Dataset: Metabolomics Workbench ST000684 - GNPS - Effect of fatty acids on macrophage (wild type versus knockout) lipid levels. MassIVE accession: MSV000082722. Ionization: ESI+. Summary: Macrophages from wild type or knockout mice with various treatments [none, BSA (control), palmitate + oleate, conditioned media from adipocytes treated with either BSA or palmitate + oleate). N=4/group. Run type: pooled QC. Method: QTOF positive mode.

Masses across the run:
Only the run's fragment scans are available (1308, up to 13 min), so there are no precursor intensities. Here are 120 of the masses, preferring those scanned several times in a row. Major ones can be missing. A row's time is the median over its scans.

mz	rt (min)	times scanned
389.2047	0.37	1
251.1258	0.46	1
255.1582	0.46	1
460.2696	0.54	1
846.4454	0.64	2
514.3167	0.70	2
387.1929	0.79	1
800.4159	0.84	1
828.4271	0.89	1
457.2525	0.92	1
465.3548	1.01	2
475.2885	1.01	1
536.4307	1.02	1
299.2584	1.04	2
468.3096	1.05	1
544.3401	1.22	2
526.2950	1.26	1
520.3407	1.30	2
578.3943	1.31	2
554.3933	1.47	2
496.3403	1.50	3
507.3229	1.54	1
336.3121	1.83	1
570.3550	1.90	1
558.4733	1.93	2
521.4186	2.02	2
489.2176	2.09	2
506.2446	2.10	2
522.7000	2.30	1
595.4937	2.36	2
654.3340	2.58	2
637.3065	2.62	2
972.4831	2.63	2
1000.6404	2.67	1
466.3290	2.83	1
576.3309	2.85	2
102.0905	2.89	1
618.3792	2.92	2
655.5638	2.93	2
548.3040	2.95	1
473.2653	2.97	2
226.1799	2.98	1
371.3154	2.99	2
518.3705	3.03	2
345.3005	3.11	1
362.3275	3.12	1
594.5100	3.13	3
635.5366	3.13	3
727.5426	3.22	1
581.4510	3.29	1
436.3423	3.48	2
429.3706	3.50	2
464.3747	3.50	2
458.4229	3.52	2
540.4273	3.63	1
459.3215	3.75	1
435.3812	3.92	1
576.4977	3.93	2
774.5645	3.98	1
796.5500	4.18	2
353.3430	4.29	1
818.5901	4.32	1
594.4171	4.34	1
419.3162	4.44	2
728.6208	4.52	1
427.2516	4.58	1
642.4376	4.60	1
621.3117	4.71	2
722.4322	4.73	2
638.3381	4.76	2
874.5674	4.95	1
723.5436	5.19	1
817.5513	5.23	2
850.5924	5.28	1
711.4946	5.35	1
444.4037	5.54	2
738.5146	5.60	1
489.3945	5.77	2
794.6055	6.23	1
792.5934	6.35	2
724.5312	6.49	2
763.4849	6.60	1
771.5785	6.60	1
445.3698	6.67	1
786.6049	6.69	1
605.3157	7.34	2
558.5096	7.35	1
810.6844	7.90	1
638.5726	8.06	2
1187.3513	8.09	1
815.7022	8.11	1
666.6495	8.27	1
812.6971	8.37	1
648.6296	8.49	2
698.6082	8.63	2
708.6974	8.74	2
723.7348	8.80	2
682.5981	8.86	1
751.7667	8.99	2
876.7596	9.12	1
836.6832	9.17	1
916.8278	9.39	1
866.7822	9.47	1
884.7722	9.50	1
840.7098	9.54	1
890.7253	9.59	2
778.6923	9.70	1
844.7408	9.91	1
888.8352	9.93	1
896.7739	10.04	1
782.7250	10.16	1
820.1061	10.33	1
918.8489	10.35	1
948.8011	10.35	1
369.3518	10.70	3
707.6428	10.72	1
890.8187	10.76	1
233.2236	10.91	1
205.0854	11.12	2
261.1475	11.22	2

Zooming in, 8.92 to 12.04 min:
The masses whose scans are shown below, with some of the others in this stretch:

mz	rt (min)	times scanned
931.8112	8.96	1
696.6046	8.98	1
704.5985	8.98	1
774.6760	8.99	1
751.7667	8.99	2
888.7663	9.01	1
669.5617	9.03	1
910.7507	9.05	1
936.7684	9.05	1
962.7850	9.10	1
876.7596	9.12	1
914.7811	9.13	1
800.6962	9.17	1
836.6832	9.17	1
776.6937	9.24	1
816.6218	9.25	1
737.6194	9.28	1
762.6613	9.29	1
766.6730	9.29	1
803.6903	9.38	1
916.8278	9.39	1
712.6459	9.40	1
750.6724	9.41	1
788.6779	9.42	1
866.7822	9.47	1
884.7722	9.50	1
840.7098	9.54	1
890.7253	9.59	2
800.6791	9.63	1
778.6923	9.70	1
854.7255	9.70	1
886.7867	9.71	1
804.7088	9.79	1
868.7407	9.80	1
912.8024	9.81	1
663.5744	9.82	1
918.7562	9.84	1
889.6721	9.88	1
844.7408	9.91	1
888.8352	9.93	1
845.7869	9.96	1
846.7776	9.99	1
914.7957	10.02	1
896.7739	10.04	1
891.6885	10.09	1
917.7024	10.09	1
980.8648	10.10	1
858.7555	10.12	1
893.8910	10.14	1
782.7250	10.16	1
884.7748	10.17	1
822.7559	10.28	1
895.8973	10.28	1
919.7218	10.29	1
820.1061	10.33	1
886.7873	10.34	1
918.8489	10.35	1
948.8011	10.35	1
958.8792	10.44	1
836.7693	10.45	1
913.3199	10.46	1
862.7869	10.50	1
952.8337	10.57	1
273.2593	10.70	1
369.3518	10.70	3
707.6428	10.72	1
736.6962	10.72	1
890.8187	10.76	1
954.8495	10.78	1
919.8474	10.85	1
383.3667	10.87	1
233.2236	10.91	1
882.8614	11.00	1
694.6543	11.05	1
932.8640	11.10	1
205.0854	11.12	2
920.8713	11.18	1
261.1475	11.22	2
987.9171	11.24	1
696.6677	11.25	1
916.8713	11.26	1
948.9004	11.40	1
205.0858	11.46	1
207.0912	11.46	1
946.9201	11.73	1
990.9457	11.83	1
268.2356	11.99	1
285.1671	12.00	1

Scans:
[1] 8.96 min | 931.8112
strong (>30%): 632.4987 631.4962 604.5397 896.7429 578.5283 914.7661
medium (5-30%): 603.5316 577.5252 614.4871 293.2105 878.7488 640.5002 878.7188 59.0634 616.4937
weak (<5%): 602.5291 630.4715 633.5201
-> Tentative composition C57H107N2O7+. This ion alone may not settle the call. Confidence 0.70.
Assigned peaks:
  633.5201 C38H69N2O5+
  632.4987 C39H68O6+•
  577.5252 C36H69N2O3+
  293.2105 C18H29O3+

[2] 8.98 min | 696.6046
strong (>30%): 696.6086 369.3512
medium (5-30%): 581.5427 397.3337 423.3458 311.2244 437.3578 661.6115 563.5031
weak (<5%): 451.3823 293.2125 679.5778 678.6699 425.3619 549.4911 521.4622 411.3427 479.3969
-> Candidate ion formulas, none certain: C44H78N3O3+ 0.10.

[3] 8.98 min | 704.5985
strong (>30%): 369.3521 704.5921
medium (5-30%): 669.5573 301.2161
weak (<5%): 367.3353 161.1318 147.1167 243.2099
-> Lipid CE 20:5;O (C47H74O3, [M+NH4]+); chains and positions are not fixed. Confidence 0.94.
Assigned peaks:
  704.5921 C47H78NO3+ precursor
  669.5573 C47H73O2+
  369.3521 C27H45+
  367.3353 C27H43+
  301.2161 C20H29O2+

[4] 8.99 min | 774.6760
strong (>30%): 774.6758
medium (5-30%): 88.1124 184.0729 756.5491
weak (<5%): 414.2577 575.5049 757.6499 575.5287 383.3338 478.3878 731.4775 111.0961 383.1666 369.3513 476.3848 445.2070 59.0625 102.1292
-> Losses from the precursor: NH3 to 757.6499. Small ions: 88.1124 C5H14N+.

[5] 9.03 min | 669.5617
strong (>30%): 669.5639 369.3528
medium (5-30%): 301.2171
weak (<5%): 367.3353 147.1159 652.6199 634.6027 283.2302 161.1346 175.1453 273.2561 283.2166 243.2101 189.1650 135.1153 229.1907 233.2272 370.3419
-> Appears at about the same time as scan 3, and together they fit one molecule, C47H74O3, as [M+NH4]+ there and [M+H-H2O]+ here. So this ion is probably C47H73O2+.
Assigned peaks:
  669.5639 C47H73O2+ precursor
  369.3528 C27H45+
  367.3353 C27H43+
  301.2171 C20H29O2+
  147.1159 C11H15+
Candidates for C47H72O2 [M+H]+, with the chance of each:
  CC(C=CC1=C(C)CCCC1(C)C)=CC=CC(C)=CC(=O)OC1CCC2(C)C(=CCC3C2CCC2(C)C(C(C)CCCC(C)C)CCC32)C1, p=0.26
  CC(C=CC1=C(C)CCCC1(C)C)=CC=CC(C)=CC(=O)OC1CCC2(C)C(=CCC3C4CC(C(C)CCCC(C)C)CC4(C)CCC32)C1, p=0.11
  none of these, p=0.63

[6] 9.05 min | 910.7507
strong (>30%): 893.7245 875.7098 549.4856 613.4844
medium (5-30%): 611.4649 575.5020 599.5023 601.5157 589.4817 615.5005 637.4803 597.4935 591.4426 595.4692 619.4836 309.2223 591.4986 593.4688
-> Likely formula C57H96O7 ([M+NH4]+, ion C57H100NO7+). Confidence 0.93. Likely class: Glycerolipids.
Assigned peaks:
  893.7245 C57H97O7+
  875.7098 C57H95O6+
  637.4803 C41H65O5+
  615.5005 C39H67O5+
  613.4844 C39H65O5+
  611.4649 C39H63O5+
  601.5157 C39H69O4+
  599.5023 C39H67O4+
  595.4692 C39H63O4+
  591.4986 C37H67O5+
  589.4817 C37H65O5+
  575.5020 C37H67O4+
  549.4856 C35H65O4+
  309.2223 C22H29O+

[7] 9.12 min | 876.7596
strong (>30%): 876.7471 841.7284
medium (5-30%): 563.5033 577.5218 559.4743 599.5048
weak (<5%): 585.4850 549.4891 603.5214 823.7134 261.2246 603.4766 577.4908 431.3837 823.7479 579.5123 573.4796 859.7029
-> Tentative composition C54H102NO7+.
Assigned peaks:
  841.7284 C54H97O6+
  823.7134 C54H95O5+
  563.5033 C36H67O4+
  559.4743 C36H63O4+
  549.4891 C35H65O4+

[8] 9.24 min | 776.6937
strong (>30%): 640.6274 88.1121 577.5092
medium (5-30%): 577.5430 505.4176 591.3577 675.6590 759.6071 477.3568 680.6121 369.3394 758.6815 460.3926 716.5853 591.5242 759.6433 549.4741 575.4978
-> Losses from the precursor: H2O to 758.6815. Small ions: 88.1121 C5H14N+.

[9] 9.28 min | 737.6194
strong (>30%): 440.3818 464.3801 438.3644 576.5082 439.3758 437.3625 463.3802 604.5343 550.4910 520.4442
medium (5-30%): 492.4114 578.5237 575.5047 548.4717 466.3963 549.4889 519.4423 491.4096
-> Tentative composition C47H81N2O4+. This ion alone may not settle the call. Confidence 0.81.
Assigned peaks:
  604.5343 C41H68N2O+•
  576.5082 C37H68O4+•
  548.4717 C37H60N2O+•
  520.4442 C33H60O4+•
  491.4096 C31H55O4+
  439.3758 C27H51O4+
  437.3625 C27H49O4+

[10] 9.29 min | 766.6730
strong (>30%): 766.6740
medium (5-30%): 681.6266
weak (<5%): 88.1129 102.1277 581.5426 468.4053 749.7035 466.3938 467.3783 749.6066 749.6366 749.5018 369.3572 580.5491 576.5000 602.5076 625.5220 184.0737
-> Small ions: 102.1277 C6H16N+, 88.1129 C5H14N+.

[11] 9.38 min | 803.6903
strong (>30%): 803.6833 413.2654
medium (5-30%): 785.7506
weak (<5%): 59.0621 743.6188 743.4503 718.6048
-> Tentative composition C49H91N2O6+. This ion alone may not settle the call. Confidence 0.55.

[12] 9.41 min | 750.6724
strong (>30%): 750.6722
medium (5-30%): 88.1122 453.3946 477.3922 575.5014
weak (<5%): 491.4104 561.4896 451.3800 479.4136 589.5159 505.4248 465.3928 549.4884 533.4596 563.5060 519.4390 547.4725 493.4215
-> Candidate ion formulas, none certain: C50H88NO3+ 0.11. Small ions: 88.1122 C5H14N+.

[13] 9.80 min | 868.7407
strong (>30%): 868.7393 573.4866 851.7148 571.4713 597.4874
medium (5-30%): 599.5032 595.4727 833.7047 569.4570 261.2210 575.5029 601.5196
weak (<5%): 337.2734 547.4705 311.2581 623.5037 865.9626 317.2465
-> triacylglycerol; TG 52:6; C55H94O6; [M+NH4]+. Sum composition; the individual chains are not resolved.
Assigned peaks:
  868.7393 C55H98NO6+ precursor
  851.7148 C55H95O6+
  833.7047 C55H93O5+
  623.5037 C41H67O4+
  601.5196 C39H69O4+
  599.5032 C39H67O4+
  597.4874 C39H65O4+
  595.4727 C39H63O4+
  575.5029 C37H67O4+
  573.4866 C37H65O4+
  571.4713 C37H63O4+
  569.4570 C37H61O4+
  547.4705 C35H63O4+
  337.2734 C21H37O3+
  317.2465 C21H33O2+
  311.2581 C19H35O3+
  261.2210 C18H29O+

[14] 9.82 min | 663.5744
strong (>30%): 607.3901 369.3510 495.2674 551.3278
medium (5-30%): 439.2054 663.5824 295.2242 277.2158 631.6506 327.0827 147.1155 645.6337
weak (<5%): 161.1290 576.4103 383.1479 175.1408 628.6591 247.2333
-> Likely formula C45H74O3 ([M+H]+, ion C45H75O3+).

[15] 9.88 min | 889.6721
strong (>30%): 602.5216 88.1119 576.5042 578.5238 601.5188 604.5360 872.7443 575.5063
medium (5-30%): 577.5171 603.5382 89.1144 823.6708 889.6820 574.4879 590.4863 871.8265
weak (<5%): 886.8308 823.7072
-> Appears at about the same time as scan 13, and the two masses fit one molecule, C55H94O6, as [M+NH4]+ there and [M+K]+ here. That would make the ion C55H94KO6+.
Assigned peaks:
  604.5360 C41H73K+•
  602.5216 C39H70O4+•
  601.5188 C39H69O4+
  577.5171 C37H69O4+
  576.5042 C39H69K+•

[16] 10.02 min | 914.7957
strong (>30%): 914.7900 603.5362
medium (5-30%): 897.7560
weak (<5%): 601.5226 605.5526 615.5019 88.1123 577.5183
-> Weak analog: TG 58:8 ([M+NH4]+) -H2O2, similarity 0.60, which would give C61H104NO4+.

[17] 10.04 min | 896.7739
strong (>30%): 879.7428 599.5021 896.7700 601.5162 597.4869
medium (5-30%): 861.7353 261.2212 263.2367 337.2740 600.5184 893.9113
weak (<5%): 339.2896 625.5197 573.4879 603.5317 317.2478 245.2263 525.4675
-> Lipid: TG 54:6 (C57H98O6, [M+NH4]+). Sum composition; the individual chains are not resolved.
Assigned peaks:
  896.7700 C57H102NO6+ precursor
  879.7428 C57H99O6+
  861.7353 C57H97O5+
  625.5197 C41H69O4+
  603.5317 C39H71O4+
  601.5162 C39H69O4+
  600.5184 C35H70NO6+
  599.5021 C39H67O4+
  597.4869 C39H65O4+
  573.4879 C37H65O4+
  339.2896 C21H39O3+
  337.2740 C21H37O3+
  263.2367 C18H31O+
  261.2212 C18H29O+

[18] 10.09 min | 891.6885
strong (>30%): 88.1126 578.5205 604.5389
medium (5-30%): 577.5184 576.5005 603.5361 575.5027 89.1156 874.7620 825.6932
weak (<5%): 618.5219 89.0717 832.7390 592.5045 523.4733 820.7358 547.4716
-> Tentative composition C55H96KO6+. This ion alone may not settle the call. Confidence 0.63.
Assigned peaks:
  825.6932 C53H93O6+
  604.5389 C39H72O4+•
  603.5361 C39H71O4+
  578.5205 C39H71K+•
  577.5184 C37H69O4+
  576.5005 C39H69K+•
  575.5027 C37H67O4+

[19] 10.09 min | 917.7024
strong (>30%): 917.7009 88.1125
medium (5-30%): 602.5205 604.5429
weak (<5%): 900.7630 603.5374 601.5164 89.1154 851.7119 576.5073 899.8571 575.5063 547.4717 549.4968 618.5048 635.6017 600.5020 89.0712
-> Appears at about the same time as scan 17, and together they fit one molecule, C57H98O6, as [M+NH4]+ there and [M+K]+ here. So this ion is probably C57H98KO6+.

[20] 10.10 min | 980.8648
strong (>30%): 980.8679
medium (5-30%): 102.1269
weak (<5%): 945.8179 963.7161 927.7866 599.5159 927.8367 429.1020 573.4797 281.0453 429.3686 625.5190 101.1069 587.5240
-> Tentative composition C63H114NO6+. A better scan would help confirm this. Confidence 0.82.
Assigned peaks:
  980.8679 C63H114NO6+ precursor
  927.8367 C60H111O6+

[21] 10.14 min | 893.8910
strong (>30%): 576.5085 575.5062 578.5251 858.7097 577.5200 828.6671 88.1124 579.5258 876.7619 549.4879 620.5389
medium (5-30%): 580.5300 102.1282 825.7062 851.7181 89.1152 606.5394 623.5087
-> Small ions: 102.1282 C6H16N+, 88.1124 C5H14N+.

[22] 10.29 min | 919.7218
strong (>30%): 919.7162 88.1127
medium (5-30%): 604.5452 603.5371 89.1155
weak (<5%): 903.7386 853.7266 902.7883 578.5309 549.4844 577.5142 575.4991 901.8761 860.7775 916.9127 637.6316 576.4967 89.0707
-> Tentative composition C57H100KO6+. This ion alone may not settle the call.

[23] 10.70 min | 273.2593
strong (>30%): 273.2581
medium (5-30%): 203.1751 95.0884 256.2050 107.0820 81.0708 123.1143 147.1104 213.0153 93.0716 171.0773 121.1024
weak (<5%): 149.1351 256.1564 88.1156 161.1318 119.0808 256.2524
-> Tentative composition C20H33+.

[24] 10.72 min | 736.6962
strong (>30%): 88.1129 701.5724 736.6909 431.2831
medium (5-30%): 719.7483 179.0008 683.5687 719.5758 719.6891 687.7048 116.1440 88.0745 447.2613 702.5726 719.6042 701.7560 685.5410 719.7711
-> Tentative composition C50H90NO2+.

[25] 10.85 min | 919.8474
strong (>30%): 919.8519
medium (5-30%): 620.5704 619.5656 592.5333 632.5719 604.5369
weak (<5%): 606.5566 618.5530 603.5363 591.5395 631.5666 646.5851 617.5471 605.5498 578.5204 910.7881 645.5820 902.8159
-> Tentative composition C58H112NO6+.

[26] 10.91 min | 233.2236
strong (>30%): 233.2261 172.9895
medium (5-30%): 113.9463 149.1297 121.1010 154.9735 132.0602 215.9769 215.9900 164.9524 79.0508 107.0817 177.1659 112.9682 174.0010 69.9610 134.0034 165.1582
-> Unassigned.

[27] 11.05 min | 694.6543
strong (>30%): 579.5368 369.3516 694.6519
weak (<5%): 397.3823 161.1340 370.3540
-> Tentative composition C47H84NO2+. Confidence 0.78. Likely class: Steroids and steroid derivatives.
Assigned peaks:
  694.6519 C47H84NO2+ precursor
  579.5368 C40H69NO+•
  369.3516 C27H45+

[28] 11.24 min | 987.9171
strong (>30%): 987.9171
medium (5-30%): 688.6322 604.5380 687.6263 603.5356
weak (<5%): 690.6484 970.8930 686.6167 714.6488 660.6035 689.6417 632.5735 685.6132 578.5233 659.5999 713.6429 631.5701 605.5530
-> Tentative composition C63H120NO6+.

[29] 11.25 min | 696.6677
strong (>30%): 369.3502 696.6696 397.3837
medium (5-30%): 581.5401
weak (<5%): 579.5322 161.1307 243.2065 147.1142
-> CE 20:1, C47H82O2, [M+NH4]+; cholesteryl ester by its class-specific fragments.
Assigned peaks:
  696.6696 C47H86NO2+ precursor
  397.3837 C29H49+
  369.3502 C27H45+

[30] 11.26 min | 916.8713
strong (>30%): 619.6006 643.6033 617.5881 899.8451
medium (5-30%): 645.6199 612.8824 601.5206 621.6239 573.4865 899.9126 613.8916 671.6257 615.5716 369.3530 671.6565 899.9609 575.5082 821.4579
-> Tentative composition C59H114NO5+.
Assigned peaks:
  899.8451 C59H111O5+
  645.6199 C43H81O3+
  643.6033 C43H79O3+
  619.6006 C41H79O3+
  617.5881 C41H77O3+
  615.5716 C41H75O3+
  369.3530 C27H45+

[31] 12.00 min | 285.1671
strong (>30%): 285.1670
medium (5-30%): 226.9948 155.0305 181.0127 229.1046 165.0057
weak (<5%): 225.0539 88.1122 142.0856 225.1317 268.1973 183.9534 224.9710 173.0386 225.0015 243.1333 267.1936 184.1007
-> Losses from the precursor: C4H8 to 229.1046. Small ions: 88.1122 C5H14N+.

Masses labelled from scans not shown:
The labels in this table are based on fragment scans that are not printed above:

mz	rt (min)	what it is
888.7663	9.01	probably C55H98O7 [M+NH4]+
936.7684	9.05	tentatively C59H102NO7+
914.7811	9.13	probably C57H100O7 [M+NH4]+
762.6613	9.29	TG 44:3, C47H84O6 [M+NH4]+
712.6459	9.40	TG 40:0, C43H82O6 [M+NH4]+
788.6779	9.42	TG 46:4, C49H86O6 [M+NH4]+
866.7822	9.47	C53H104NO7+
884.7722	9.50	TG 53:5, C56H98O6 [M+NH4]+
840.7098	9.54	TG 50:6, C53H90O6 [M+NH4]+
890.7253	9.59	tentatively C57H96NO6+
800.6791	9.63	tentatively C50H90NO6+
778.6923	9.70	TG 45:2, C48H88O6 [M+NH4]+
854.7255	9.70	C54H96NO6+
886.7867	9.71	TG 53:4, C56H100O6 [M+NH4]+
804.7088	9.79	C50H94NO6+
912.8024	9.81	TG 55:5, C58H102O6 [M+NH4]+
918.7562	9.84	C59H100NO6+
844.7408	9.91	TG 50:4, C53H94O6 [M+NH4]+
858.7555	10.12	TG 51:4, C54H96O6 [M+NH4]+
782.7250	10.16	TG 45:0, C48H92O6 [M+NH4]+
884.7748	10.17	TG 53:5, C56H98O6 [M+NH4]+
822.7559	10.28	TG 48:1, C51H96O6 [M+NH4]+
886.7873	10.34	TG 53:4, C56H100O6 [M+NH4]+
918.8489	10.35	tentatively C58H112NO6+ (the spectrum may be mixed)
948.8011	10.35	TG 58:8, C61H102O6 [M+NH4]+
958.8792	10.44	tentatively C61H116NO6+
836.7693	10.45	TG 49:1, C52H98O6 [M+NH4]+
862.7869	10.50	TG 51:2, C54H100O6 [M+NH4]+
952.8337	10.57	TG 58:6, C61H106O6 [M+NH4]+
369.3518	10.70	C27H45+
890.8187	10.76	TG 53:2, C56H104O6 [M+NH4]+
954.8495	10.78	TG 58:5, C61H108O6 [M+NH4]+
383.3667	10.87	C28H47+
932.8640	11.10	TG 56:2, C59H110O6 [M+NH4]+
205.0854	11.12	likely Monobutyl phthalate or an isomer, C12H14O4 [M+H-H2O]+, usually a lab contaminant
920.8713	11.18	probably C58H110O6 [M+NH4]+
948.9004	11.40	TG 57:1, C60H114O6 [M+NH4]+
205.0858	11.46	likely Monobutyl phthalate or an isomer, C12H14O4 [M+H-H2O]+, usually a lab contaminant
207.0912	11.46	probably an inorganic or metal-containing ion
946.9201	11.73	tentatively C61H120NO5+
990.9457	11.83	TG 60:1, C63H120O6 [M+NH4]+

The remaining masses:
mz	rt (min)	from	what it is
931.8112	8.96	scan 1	tentatively C57H107N2O7+
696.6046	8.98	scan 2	unknown
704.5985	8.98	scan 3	CE 20:5;O, C47H74O3 [M+NH4]+
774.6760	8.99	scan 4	unknown
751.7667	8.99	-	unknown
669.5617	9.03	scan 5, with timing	probably [M+H-H2O]+ of the molecule that gives 704.5985 (CE 20:5;O)
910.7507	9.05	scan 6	probably C57H96O7 [M+NH4]+
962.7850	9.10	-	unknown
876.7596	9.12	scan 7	tentatively C54H102NO7+
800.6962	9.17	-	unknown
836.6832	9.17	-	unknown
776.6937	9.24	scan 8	unknown
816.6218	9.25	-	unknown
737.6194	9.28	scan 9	tentatively C47H81N2O4+
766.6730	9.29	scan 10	unknown
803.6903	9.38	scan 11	tentatively C49H91N2O6+
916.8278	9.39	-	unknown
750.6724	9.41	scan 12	unknown
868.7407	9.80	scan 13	TG 52:6, C55H94O6 [M+NH4]+
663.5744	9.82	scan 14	probably C45H74O3 [M+H]+
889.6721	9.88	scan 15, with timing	probably [M+K]+ of the molecule that gives 868.7407 (TG 52:6)
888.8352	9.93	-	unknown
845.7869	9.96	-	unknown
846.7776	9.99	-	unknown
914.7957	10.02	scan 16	unknown
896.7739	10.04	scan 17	TG 54:6, C57H98O6 [M+NH4]+
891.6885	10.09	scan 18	tentatively C55H96KO6+
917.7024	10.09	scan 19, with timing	probably [M+K]+ of the molecule that gives 896.7739 (TG 54:6)
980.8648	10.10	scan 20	tentatively C63H114NO6+
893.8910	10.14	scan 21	unknown
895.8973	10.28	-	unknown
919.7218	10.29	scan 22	tentatively C57H100KO6+
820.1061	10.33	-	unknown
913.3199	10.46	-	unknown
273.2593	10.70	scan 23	tentatively C20H33+
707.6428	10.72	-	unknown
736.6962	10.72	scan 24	tentatively C50H90NO2+
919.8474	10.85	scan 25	perhaps an isotope peak of C58H112NO6+
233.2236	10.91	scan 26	unknown
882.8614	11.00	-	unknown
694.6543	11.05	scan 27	tentatively C47H84NO2+
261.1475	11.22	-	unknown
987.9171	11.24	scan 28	perhaps an isotope peak of C63H120NO6+
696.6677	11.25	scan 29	CE 20:1, C47H82O2 [M+NH4]+
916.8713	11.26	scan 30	tentatively C59H114NO5+
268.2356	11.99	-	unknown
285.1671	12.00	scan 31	unknown

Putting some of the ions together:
- At 8.98 min, 2 masses probably come from one molecule, CE 20:5;O (C47H74O3): 704.5985 [M+NH4]+ and 669.5617 [M+H-H2O]+.
- At 9.80 min, 2 masses probably come from one molecule, TG 52:6 (C55H94O6): 868.7407 [M+NH4]+ and 889.6721 [M+K]+.
- At 10.04 min, 2 masses probably come from one molecule, TG 54:6 (C57H98O6): 896.7739 [M+NH4]+ and 917.7024 [M+K]+.